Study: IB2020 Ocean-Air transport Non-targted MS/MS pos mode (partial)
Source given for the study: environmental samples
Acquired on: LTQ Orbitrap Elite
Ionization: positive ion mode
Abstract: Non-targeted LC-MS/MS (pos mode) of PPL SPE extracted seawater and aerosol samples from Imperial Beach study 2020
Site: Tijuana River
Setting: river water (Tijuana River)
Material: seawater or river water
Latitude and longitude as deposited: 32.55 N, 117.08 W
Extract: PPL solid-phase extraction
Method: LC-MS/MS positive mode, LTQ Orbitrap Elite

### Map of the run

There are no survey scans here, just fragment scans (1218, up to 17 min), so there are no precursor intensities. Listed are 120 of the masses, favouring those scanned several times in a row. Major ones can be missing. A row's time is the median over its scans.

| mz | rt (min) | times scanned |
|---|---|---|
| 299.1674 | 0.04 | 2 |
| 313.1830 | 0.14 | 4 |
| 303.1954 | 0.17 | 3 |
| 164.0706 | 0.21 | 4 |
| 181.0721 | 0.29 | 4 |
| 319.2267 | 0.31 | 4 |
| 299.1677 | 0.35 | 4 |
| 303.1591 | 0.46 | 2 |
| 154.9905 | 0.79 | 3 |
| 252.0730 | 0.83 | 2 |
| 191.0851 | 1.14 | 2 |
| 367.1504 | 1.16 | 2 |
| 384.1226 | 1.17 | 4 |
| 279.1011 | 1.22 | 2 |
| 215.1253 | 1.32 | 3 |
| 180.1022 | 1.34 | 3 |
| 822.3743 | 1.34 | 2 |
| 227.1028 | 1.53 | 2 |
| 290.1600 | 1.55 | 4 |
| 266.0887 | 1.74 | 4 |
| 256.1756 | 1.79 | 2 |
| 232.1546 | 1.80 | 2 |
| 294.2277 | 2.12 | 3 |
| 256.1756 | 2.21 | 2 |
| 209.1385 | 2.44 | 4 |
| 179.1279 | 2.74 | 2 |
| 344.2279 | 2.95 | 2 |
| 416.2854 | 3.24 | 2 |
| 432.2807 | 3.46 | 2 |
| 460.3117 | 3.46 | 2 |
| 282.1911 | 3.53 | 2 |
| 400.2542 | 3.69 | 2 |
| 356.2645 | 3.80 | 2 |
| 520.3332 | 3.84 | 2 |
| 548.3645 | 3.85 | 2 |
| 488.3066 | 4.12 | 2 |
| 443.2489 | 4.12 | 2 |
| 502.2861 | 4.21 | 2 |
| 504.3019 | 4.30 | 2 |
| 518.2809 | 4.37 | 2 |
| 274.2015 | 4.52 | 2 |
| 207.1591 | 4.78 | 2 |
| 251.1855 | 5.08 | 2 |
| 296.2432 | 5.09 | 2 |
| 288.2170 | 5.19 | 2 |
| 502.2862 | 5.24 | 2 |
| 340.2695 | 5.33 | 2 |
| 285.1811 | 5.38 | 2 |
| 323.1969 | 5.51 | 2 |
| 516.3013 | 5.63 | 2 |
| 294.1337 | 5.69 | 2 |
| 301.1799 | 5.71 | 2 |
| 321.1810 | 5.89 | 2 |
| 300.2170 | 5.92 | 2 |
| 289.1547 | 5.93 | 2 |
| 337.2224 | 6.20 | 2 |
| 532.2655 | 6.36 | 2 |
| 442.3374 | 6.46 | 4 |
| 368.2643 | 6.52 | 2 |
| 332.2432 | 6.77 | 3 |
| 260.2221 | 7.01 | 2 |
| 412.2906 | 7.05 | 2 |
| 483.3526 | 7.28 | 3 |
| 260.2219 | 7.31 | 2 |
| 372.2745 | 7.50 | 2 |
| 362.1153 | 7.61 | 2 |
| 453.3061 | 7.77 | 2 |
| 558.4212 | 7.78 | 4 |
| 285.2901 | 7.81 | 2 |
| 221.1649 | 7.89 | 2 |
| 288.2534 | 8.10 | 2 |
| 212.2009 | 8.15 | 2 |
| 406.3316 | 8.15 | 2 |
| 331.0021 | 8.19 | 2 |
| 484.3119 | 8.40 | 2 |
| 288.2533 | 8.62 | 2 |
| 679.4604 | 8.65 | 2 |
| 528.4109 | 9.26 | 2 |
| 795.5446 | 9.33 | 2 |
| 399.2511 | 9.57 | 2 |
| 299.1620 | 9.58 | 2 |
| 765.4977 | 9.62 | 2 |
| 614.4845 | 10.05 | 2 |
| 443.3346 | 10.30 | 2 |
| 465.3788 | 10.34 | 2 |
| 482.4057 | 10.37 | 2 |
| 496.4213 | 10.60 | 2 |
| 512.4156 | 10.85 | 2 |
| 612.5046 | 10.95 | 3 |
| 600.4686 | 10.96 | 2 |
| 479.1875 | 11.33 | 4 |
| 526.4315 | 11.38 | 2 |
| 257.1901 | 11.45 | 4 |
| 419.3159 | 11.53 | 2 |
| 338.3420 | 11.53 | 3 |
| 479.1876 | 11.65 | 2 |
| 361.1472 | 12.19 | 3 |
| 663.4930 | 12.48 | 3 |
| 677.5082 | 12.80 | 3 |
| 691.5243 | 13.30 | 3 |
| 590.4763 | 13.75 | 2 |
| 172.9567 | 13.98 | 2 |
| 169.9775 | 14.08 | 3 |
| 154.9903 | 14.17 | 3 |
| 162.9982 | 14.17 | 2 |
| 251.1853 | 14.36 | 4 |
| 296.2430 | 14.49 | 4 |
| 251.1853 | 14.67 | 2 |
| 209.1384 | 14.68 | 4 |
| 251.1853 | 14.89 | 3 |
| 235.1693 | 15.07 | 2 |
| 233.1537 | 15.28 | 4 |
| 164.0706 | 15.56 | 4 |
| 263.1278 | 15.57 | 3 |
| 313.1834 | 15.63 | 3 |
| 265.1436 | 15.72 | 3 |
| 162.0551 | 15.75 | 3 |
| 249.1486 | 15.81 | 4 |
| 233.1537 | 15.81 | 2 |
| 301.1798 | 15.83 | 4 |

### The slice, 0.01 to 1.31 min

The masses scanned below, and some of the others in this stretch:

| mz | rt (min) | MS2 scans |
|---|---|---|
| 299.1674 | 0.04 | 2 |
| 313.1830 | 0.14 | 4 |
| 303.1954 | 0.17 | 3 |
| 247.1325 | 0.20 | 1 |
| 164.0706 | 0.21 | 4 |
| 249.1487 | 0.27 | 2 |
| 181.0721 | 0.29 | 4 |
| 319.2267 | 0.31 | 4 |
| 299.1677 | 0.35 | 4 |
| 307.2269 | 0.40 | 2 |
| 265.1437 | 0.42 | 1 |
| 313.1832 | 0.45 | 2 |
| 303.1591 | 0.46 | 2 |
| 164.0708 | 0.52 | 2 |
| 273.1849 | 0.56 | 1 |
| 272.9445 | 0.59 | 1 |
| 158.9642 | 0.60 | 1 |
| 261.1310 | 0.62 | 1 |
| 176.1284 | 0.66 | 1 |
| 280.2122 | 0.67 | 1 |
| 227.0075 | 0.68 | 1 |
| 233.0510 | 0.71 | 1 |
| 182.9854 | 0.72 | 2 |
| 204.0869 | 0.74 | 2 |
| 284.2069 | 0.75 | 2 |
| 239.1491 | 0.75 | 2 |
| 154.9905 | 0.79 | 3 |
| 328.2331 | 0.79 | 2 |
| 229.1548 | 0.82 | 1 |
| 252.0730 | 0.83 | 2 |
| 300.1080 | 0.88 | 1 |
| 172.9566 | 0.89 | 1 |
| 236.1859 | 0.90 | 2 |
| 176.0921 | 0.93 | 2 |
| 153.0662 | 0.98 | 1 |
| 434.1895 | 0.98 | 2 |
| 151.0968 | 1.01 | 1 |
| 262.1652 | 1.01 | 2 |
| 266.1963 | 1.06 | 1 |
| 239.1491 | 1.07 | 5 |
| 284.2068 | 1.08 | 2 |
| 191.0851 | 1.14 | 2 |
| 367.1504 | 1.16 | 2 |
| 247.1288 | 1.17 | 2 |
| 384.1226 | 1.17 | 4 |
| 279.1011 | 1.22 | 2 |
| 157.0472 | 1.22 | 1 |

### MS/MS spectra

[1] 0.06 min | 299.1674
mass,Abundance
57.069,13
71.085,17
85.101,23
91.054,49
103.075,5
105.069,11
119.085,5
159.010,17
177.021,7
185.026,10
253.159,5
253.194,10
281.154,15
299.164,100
Candidate ion formulas, none certain: C16H27O3S+, score 0.85. If C16H27O3S+: peaks explained: 185.026 C8H9O3S+, 159.010 C6H7O3S+, 119.085 C9H11+, 105.069 C8H9+, 103.075 C5H11O2+, 91.054 C7H7+, 85.101 C6H13+, 71.085 C5H11+, 57.069 C4H9+. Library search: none.

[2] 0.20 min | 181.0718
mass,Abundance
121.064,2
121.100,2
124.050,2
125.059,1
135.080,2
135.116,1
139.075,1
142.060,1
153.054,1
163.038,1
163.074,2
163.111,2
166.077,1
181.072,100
The ion is C7H9N4O2+. A better scan would help confirm this.

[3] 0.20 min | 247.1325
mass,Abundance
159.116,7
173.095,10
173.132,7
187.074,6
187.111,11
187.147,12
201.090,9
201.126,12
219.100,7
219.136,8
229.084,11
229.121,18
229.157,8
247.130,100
Losses from the precursor: H2O to 229.121, CH2O2 to 201.126, C2H6O to 201.090, C2H4O2 to 187.111. Candidate ion formulas, none certain: C15H19O3+, score 0.90. If C15H19O3+: fragment formulas: 229.121 C15H17O2+, 219.100 C13H15O3+, 201.126 C14H17O+, 201.090 C13H13O2+, 187.111 C13H15O+, 187.074 C12H11O2+, 173.132 C13H17+, 173.095 C12H13O+, 159.116 C12H15+. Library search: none. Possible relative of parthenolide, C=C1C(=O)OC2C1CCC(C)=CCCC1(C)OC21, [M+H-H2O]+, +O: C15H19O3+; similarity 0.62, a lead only.

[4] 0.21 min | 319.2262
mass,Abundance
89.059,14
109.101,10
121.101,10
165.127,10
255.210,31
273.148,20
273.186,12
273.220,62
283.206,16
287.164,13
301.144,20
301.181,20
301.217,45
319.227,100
Losses from the precursor: CH2O2 to 273.220, CH2O2 + H2O to 255.210. Low-mass fragments fit 121.101 C9H13+, 109.101 C8H13+, 89.059 C4H9O2+. Formula: undetermined. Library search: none.

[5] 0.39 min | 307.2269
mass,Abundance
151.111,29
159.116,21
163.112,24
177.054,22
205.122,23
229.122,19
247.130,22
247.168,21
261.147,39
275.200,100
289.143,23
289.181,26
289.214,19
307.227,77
The ion is C19H31O3+. Estimated probability 1.00.
Peak formulas, by exact mass: 151.111 = C10H15O+ (C9H16O2 lost); 159.116 = C12H15+ (C7H16O3 lost); 163.112 = C11H15O+ (C8H16O2 lost); 205.122 = C13H17O2+ (C6H14O lost); 247.168 = C16H23O2+ (C3H8O lost); 275.200 = C18H27O2+ (CH4O lost); 307.227 = C19H31O3+ (precursor)
Ranked candidates for C19H30O3 [M+H]+: CCC=CCC1=C(CCCCCCCC(=O)OC)CCC1=O (in silico), p=0.11; CCCC=CC1=C(CCCCCCCC(=O)OC)C(=O)CC1, p=0.06; CCC=CC=COC=CC=CCCCCCCCC(=O)OC, p=0.03; other, p=0.80

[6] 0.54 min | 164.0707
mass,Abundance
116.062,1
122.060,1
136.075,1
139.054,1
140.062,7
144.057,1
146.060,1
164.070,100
Ion formula probably C9H10NO2+.

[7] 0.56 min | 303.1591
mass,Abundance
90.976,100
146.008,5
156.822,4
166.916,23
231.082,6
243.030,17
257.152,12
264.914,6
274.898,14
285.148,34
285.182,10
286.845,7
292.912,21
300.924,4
The ion is C18H23O4+. A better scan would help confirm this.

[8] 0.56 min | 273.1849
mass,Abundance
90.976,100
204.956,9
Ion formula probably C18H25O2+. A better scan would help confirm this. Much of the strong signal is not assigned to this ion.

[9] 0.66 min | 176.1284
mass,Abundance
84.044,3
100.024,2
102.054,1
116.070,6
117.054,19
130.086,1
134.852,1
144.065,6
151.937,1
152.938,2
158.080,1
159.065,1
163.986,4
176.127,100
The ion is C8H18NO3+. Estimated probability 0.98.
Peak formulas, by exact mass: 84.044 = C4H6NO+; 102.054 = C4H8NO2+ (C4H10O lost); 116.070 = C5H10NO2+ (C3H8O lost); 117.054 = C5H9O3+ (C3H9N lost); 130.086 = C6H12NO2+ (C2H6O lost); 176.127 = C8H18NO3+ (precursor)

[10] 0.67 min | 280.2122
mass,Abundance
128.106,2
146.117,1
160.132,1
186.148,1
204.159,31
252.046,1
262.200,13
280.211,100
Likely formula C13H29NO5 ([M+H]+, ion C13H30NO5+). Estimated probability 0.83.
Peak formulas, by exact mass: 128.106 = C7H14NO+; 186.148 = C10H20NO2+; 204.159 = C10H22NO3+ (C3H8O2 lost); 262.200 = C13H28NO4+ (H2O lost); 280.211 = C13H30NO5+ (precursor)

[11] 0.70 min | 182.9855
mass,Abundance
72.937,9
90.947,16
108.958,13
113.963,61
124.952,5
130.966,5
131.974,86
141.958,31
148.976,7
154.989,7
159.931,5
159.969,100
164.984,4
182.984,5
Likely inorganic or metal-containing ion. Estimated probability 0.80.

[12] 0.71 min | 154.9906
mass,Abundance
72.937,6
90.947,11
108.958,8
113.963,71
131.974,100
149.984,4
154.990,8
Likely inorganic or metal-containing ion. Estimated probability 0.80.

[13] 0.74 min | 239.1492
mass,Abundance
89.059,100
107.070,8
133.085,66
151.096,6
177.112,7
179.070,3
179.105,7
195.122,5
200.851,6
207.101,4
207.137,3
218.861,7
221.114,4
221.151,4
[M+H]+ of C10H22O6; probably pentaethylene glycol, OCCOCCOCCOCCOCCO or a near isomer. Estimated probability 0.78. Likely class: Organooxygen compounds.
Peak formulas, by exact mass: 89.059 = C4H9O2+ (C6H14O4 lost); 107.070 = C4H11O3+ (C6H12O3 lost); 133.085 = C6H13O3+ (C4H10O3 lost); 151.096 = C6H15O4+ (C4H8O2 lost); 177.112 = C8H17O4+ (C2H6O2 lost); 195.122 = C8H19O5+ (C2H4O lost)
Ranked candidates for C10H22O6 [M+H]+: pentaethylene glycol, OCCOCCOCCOCCOCCO, p=0.48; other, p=0.52

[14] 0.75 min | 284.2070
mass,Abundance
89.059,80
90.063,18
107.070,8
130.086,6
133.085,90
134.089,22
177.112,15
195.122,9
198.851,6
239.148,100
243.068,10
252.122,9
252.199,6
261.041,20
Likely formula C12H26O6 ([M+NH4]+, ion C12H30NO6+). A better scan would help confirm this. Estimated probability 0.81.
Peak formulas, by exact mass: 89.059 = C4H9O2+; 107.070 = C4H11O3+ (C8H19NO3 lost); 133.085 = C6H13O3+; 195.122 = C8H19O5+ (C4H11NO lost); 239.148 = C10H23O6+ (C2H7N lost)

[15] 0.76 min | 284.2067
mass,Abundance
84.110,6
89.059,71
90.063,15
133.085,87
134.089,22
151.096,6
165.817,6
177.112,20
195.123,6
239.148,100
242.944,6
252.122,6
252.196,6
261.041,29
Likely formula C12H26O6 ([M+NH4]+, ion C12H30NO6+). A better scan would help confirm this. Estimated probability 0.81.
Peak formulas, by exact mass: 89.059 = C4H9O2+; 133.085 = C6H13O3+; 151.096 = C6H15O4+ (C6H15NO2 lost); 239.148 = C10H23O6+ (C2H7N lost)

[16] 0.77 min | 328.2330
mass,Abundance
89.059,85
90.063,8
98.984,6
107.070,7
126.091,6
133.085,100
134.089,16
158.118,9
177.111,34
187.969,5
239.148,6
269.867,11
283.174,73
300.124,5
Likely formula C14H30O7 ([M+NH4]+, ion C14H34NO7+). Estimated probability 0.88. Likely class: Organooxygen compounds.
Peak formulas, by exact mass: 89.059 = C4H9O2+; 107.070 = C4H11O3+; 133.085 = C6H13O3+; 177.111 = C8H17O4+; 239.148 = C10H23O6+ (C4H11NO lost); 283.174 = C12H27O7+ (C2H7N lost)
Ranked candidates for C14H30O7 [M+NH4]+: CCOCCOCCOCCOCCOCCOCCO, p=0.36; other, p=0.64

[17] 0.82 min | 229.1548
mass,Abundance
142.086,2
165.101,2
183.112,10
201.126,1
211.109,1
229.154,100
Likely formula C11H20N2O3 ([M+H]+, ion C11H21N2O3+). Estimated probability 0.92. Likely class: Carboxylic acids and derivatives.
Peak formulas, by exact mass: 142.086 = C7H12NO2+ (C4H9NO lost); 165.101 = C9H13N2O+; 183.112 = C9H15N2O2+ (C2H6O lost); 229.154 = C11H21N2O3+ (precursor)

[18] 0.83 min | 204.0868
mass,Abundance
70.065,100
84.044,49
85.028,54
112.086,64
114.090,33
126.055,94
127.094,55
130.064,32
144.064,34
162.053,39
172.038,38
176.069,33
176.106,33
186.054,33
The ion is C8H14NO5+. Estimated probability 0.95.
Peak formulas, by exact mass: 70.065 = C4H8N+ (C4H6O5 lost); 84.044 = C4H6NO+ (C4H8O4 lost); 85.028 = C4H5O2+ (C4H9NO3 lost); 114.090 = C6H12NO+ (C2H2O4 lost); 126.055 = C6H8NO2+ (C2H6O3 lost); 144.064 = C6H10NO3+ (C2H4O2 lost)

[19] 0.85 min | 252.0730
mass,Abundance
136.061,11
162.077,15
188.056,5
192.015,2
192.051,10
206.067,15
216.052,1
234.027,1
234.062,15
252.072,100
[M+H]+ of C9H9N5O4; best candidate, uncertain: 2-(9H-purin-6-ylamino)butanedioic acid, O=C(O)CC(Nc1ncnc2[nH]cnc12)C(=O)O. Estimated probability 0.69. Likely class: Carboxylic acids and derivatives.
Peak formulas, by exact mass: 136.061 = C5H6N5+ (C4H4O4 lost); 162.077 = C7H8N5+ (C2H2O4 lost); 188.056 = C8H6N5O+ (CH2O2 + H2O lost); 192.051 = C7H6N5O2+ (C2H4O2 lost); 206.067 = C8H8N5O2+ (CH2O2 lost); 234.062 = C9H8N5O3+ (H2O lost); 252.072 = C9H10N5O4+ (precursor)
Ranked candidates for C9H9N5O4 [M+H]+: 2-(9H-purin-6-ylamino)butanedioic acid, O=C(O)CC(Nc1ncnc2[nH]cnc12)C(=O)O, p=0.69; other, p=0.31

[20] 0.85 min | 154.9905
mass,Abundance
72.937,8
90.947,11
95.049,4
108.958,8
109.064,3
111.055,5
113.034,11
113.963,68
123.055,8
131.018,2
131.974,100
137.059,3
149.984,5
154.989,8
Likely inorganic or metal-containing ion. Estimated probability 0.80.

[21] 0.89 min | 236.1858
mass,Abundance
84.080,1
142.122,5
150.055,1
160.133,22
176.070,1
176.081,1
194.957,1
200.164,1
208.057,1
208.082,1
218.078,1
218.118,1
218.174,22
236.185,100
Likely formula C11H25NO4 ([M+H]+, ion C11H26NO4+). Estimated probability 0.97. Likely class: Organooxygen compounds.
Peak formulas, by exact mass: 142.122 = C8H16NO+; 160.133 = C8H18NO2+ (C3H8O2 lost); 200.164 = C11H22NO2+ (2 H2O lost); 218.174 = C11H24NO3+ (H2O lost); 236.185 = C11H26NO4+ (precursor)

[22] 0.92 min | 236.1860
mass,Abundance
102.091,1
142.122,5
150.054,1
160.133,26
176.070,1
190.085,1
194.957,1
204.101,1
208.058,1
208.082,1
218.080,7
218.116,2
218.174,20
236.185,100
Ion formula probably C11H26NO4+. This spectrum alone may not be enough to confirm it. Estimated probability 0.84.
Peak formulas, by exact mass: 142.122 = C8H16NO+; 160.133 = C8H18NO2+ (C3H8O2 lost); 218.174 = C11H24NO3+ (H2O lost); 236.185 = C11H26NO4+ (precursor)

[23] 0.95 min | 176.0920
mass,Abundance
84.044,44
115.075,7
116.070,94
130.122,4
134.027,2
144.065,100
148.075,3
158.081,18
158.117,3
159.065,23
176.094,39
[M+H]+ of C7H13NO4; best candidate, uncertain: dimethyl 2-aminopentanedioate, COC(=O)CCC(N)C(=O)OC. Estimated probability 0.69. Likely class: Carboxylic acids and derivatives.
Peak formulas, by exact mass: 84.044 = C4H6NO+ (C3H8O3 lost); 115.075 = C6H11O2+ (CH3NO2 lost); 116.070 = C5H10NO2+ (C2H4O2 lost); 144.065 = C6H10NO3+ (CH4O lost); 158.081 = C7H12NO3+ (H2O lost); 159.065 = C7H11O4+ (NH3 lost)
Ranked candidates for C7H13NO4 [M+H]+: dimethyl 2-aminopentanedioate, COC(=O)CCC(N)C(=O)OC, p=0.69; other, p=0.31

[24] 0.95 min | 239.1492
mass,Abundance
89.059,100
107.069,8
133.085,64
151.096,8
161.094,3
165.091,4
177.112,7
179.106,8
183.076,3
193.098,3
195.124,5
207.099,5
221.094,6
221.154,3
Candidate ion formulas, none certain: C10H23O6+, score 0.85. The first would be C10H22O6 as [M+H]+. If C10H23O6+: fragment formulas: 177.112 C8H17O4+, 151.096 C6H15O4+, 133.085 C6H13O3+, 107.069 C4H11O3+, 89.059 C4H9O2+. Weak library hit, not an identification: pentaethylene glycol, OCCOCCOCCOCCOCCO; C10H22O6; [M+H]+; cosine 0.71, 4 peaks.

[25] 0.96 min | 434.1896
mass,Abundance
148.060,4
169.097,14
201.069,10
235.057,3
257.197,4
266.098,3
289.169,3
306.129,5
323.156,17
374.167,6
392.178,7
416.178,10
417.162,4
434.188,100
Losses from the precursor: H2O to 416.178, C2H2O to 392.178, C2H4O2 to 374.167. Candidate ion formulas, none certain: C25H28N3O2S+, score 0.64; C19H29N3NaO7+, score 0.36. The first would be C25H27N3O2S as [M+H]+. If C25H28N3O2S+: assigned product ions: 417.162 C25H25N2O2S+, 416.178 C25H26N3OS+, 392.178 C23H26N3OS+, 374.167 C23H24N3S+, 323.156 C20H23N2S+, 306.129 C20H20NS+, 289.169 C20H21N2+, 266.098 C17H16NS+, 235.057 C16H11S+, 169.097 C8H13N2O2+. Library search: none.

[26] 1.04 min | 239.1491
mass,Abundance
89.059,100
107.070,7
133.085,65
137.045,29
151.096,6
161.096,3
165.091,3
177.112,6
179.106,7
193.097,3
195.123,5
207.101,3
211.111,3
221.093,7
Candidate ion formulas, none certain: C10H23O6+, score 0.81. The first would be C10H22O6 as [M+H]+. If C10H23O6+: assigned ions: 177.112 C8H17O4+, 151.096 C6H15O4+, 133.085 C6H13O3+, 107.070 C4H11O3+, 89.059 C4H9O2+. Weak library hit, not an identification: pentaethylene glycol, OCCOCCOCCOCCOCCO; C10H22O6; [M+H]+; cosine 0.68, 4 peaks.

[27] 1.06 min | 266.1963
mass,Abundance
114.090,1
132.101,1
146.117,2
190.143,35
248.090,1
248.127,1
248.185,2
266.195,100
Likely formula C12H27NO5 ([M+H]+, ion C12H28NO5+). Estimated probability 0.84.
Peak formulas, by exact mass: 114.090 = C6H12NO+; 132.101 = C6H14NO2+ (C6H14O3 lost); 146.117 = C7H16NO2+ (C5H12O3 lost); 190.143 = C9H20NO3+ (C3H8O2 lost); 248.185 = C12H26NO4+ (H2O lost); 266.195 = C12H28NO5+ (precursor)
Ranked candidates for C12H27NO5 [M+H]+: CC(O)COCCN(CCO)CCOCC(C)O (in silico), p=0.15; OCCCOCCN(CCO)CCOCCCO (in silico), p=0.05; other, p=0.80

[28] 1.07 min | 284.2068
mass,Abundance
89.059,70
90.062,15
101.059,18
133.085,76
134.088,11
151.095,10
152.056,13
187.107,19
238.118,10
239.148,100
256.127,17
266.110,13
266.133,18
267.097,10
Likely formula C12H26O6 ([M+NH4]+, ion C12H30NO6+). Estimated probability 0.86. Likely class: Organooxygen compounds. A better scan would help confirm this.
Peak formulas, by exact mass: 89.059 = C4H9O2+; 101.059 = C5H9O2+; 133.085 = C6H13O3+; 151.095 = C6H15O4+ (C6H15NO2 lost); 152.056 = C4H10NO5+; 239.148 = C10H23O6+ (C2H7N lost)
Ranked candidates for C12H26O6 [M+NH4]+: 3,6,9,12,15-Pentaoxaheptadecan-1-ol, CCOCCOCCOCCOCCOCCO, p=0.49; other, p=0.51

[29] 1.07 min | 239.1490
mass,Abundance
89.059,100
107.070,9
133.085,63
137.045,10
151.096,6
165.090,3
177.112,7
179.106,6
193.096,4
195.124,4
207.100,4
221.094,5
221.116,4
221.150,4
Candidate ion formulas, none certain: C10H23O6+, score 0.56. The first would be C10H22O6 as [M+H]+. If C10H23O6+: assigned ions: 177.112 C8H17O4+, 151.096 C6H15O4+, 133.085 C6H13O3+, 107.070 C4H11O3+, 89.059 C4H9O2+. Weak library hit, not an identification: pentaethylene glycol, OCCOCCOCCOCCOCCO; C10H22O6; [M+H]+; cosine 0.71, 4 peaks.

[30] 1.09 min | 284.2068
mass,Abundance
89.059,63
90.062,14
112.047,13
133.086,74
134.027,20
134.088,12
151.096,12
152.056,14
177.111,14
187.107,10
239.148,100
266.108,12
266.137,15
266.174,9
Likely formula C12H26O6 ([M+NH4]+, ion C12H30NO6+). Estimated probability 0.86. Likely class: Organooxygen compounds. A better scan would help confirm this.
Peak formulas, by exact mass: 89.059 = C4H9O2+; 133.086 = C6H13O3+; 151.096 = C6H15O4+ (C6H15NO2 lost); 239.148 = C10H23O6+ (C2H7N lost)
Ranked candidates for C12H26O6 [M+NH4]+: 3,6,9,12,15-Pentaoxaheptadecan-1-ol, CCOCCOCCOCCOCCOCCO, p=0.49; other, p=0.51

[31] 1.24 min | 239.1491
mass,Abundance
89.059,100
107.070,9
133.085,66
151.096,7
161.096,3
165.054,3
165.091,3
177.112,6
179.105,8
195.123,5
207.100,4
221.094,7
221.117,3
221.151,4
Candidate ion formulas, none certain: C10H23O6+, score 0.66. The first would be C10H22O6 as [M+H]+. If C10H23O6+: assigned ions: 177.112 C8H17O4+, 151.096 C6H15O4+, 133.085 C6H13O3+, 107.070 C4H11O3+, 89.059 C4H9O2+. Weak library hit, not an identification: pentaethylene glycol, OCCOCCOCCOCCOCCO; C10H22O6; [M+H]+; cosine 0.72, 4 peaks.

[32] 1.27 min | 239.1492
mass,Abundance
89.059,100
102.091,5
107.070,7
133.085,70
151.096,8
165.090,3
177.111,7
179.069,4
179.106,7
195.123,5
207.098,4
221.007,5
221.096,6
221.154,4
Candidate ion formulas, none certain: C10H23O6+, score 0.66. The first would be C10H22O6 as [M+H]+. If C10H23O6+: fragments: 177.111 C8H17O4+, 151.096 C6H15O4+, 133.085 C6H13O3+, 107.070 C4H11O3+, 89.059 C4H9O2+. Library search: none.

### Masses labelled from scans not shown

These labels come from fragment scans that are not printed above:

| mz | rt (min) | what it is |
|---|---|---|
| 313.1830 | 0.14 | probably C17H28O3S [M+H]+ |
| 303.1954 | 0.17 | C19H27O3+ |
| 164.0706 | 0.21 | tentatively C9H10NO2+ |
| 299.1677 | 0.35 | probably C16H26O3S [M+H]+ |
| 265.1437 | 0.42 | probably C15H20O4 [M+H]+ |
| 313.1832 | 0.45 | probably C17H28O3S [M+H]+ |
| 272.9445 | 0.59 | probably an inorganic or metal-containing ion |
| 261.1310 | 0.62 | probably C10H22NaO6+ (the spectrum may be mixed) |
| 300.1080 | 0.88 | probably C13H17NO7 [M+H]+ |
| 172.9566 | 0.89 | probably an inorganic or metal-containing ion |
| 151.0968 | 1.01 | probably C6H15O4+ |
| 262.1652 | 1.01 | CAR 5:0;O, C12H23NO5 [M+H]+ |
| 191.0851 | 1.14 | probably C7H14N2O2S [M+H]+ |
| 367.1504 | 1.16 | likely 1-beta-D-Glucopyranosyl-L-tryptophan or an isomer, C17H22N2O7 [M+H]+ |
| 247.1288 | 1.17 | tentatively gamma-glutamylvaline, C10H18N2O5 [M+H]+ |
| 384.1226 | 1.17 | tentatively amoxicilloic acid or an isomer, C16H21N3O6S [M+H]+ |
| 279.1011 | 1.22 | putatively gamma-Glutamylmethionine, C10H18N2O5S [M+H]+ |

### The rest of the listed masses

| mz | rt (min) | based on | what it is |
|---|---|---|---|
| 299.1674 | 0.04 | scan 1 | no label |
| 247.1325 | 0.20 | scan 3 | no label |
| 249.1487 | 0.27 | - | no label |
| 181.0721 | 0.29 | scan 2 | probably C7H9N4O2+ |
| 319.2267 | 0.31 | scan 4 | no label |
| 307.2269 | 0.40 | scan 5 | C19H31O3+ |
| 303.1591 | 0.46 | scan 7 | probably C18H23O4+ |
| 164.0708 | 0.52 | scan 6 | tentatively C9H10NO2+ |
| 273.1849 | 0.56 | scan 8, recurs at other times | tentatively C18H25O2+ (the spectrum may be mixed) (perhaps background, or a peak's tail) |
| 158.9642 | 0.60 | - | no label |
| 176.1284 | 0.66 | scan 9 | C8H18NO3+ |
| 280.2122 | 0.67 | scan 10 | probably C13H29NO5 [M+H]+ |
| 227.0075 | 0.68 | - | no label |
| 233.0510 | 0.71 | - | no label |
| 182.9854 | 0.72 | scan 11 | probably an inorganic or metal-containing ion |
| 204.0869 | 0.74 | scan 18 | C8H14NO5+ |
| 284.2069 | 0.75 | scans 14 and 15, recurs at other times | probably C12H26O6 [M+NH4]+ (perhaps background, or a peak's tail) |
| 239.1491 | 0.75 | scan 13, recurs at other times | likely pentaethylene glycol or an isomer, C10H22O6 [M+H]+, usually a lab contaminant (perhaps background, or a peak's tail) |
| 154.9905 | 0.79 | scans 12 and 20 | probably an inorganic or metal-containing ion |
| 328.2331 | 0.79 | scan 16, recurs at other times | probably C14H30O7 [M+NH4]+ (perhaps background, or a peak's tail) |
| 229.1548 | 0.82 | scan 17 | probably C11H20N2O3 [M+H]+ |
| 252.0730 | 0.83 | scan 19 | tentatively 2-(9H-purin-6-ylamino)butanedioic acid, C9H9N5O4 [M+H]+ |
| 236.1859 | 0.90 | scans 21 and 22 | probably C11H25NO4 [M+H]+ |
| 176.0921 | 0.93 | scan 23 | tentatively dimethyl 2-aminopentanedioate, C7H13NO4 [M+H]+ |
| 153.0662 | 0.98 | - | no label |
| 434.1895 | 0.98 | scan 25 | no label |
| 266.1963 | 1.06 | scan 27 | probably C12H27NO5 [M+H]+ |
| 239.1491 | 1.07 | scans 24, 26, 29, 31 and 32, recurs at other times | no label (perhaps background, or a peak's tail) |
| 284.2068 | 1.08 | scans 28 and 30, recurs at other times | probably C12H26O6 [M+NH4]+ (perhaps background, or a peak's tail) |
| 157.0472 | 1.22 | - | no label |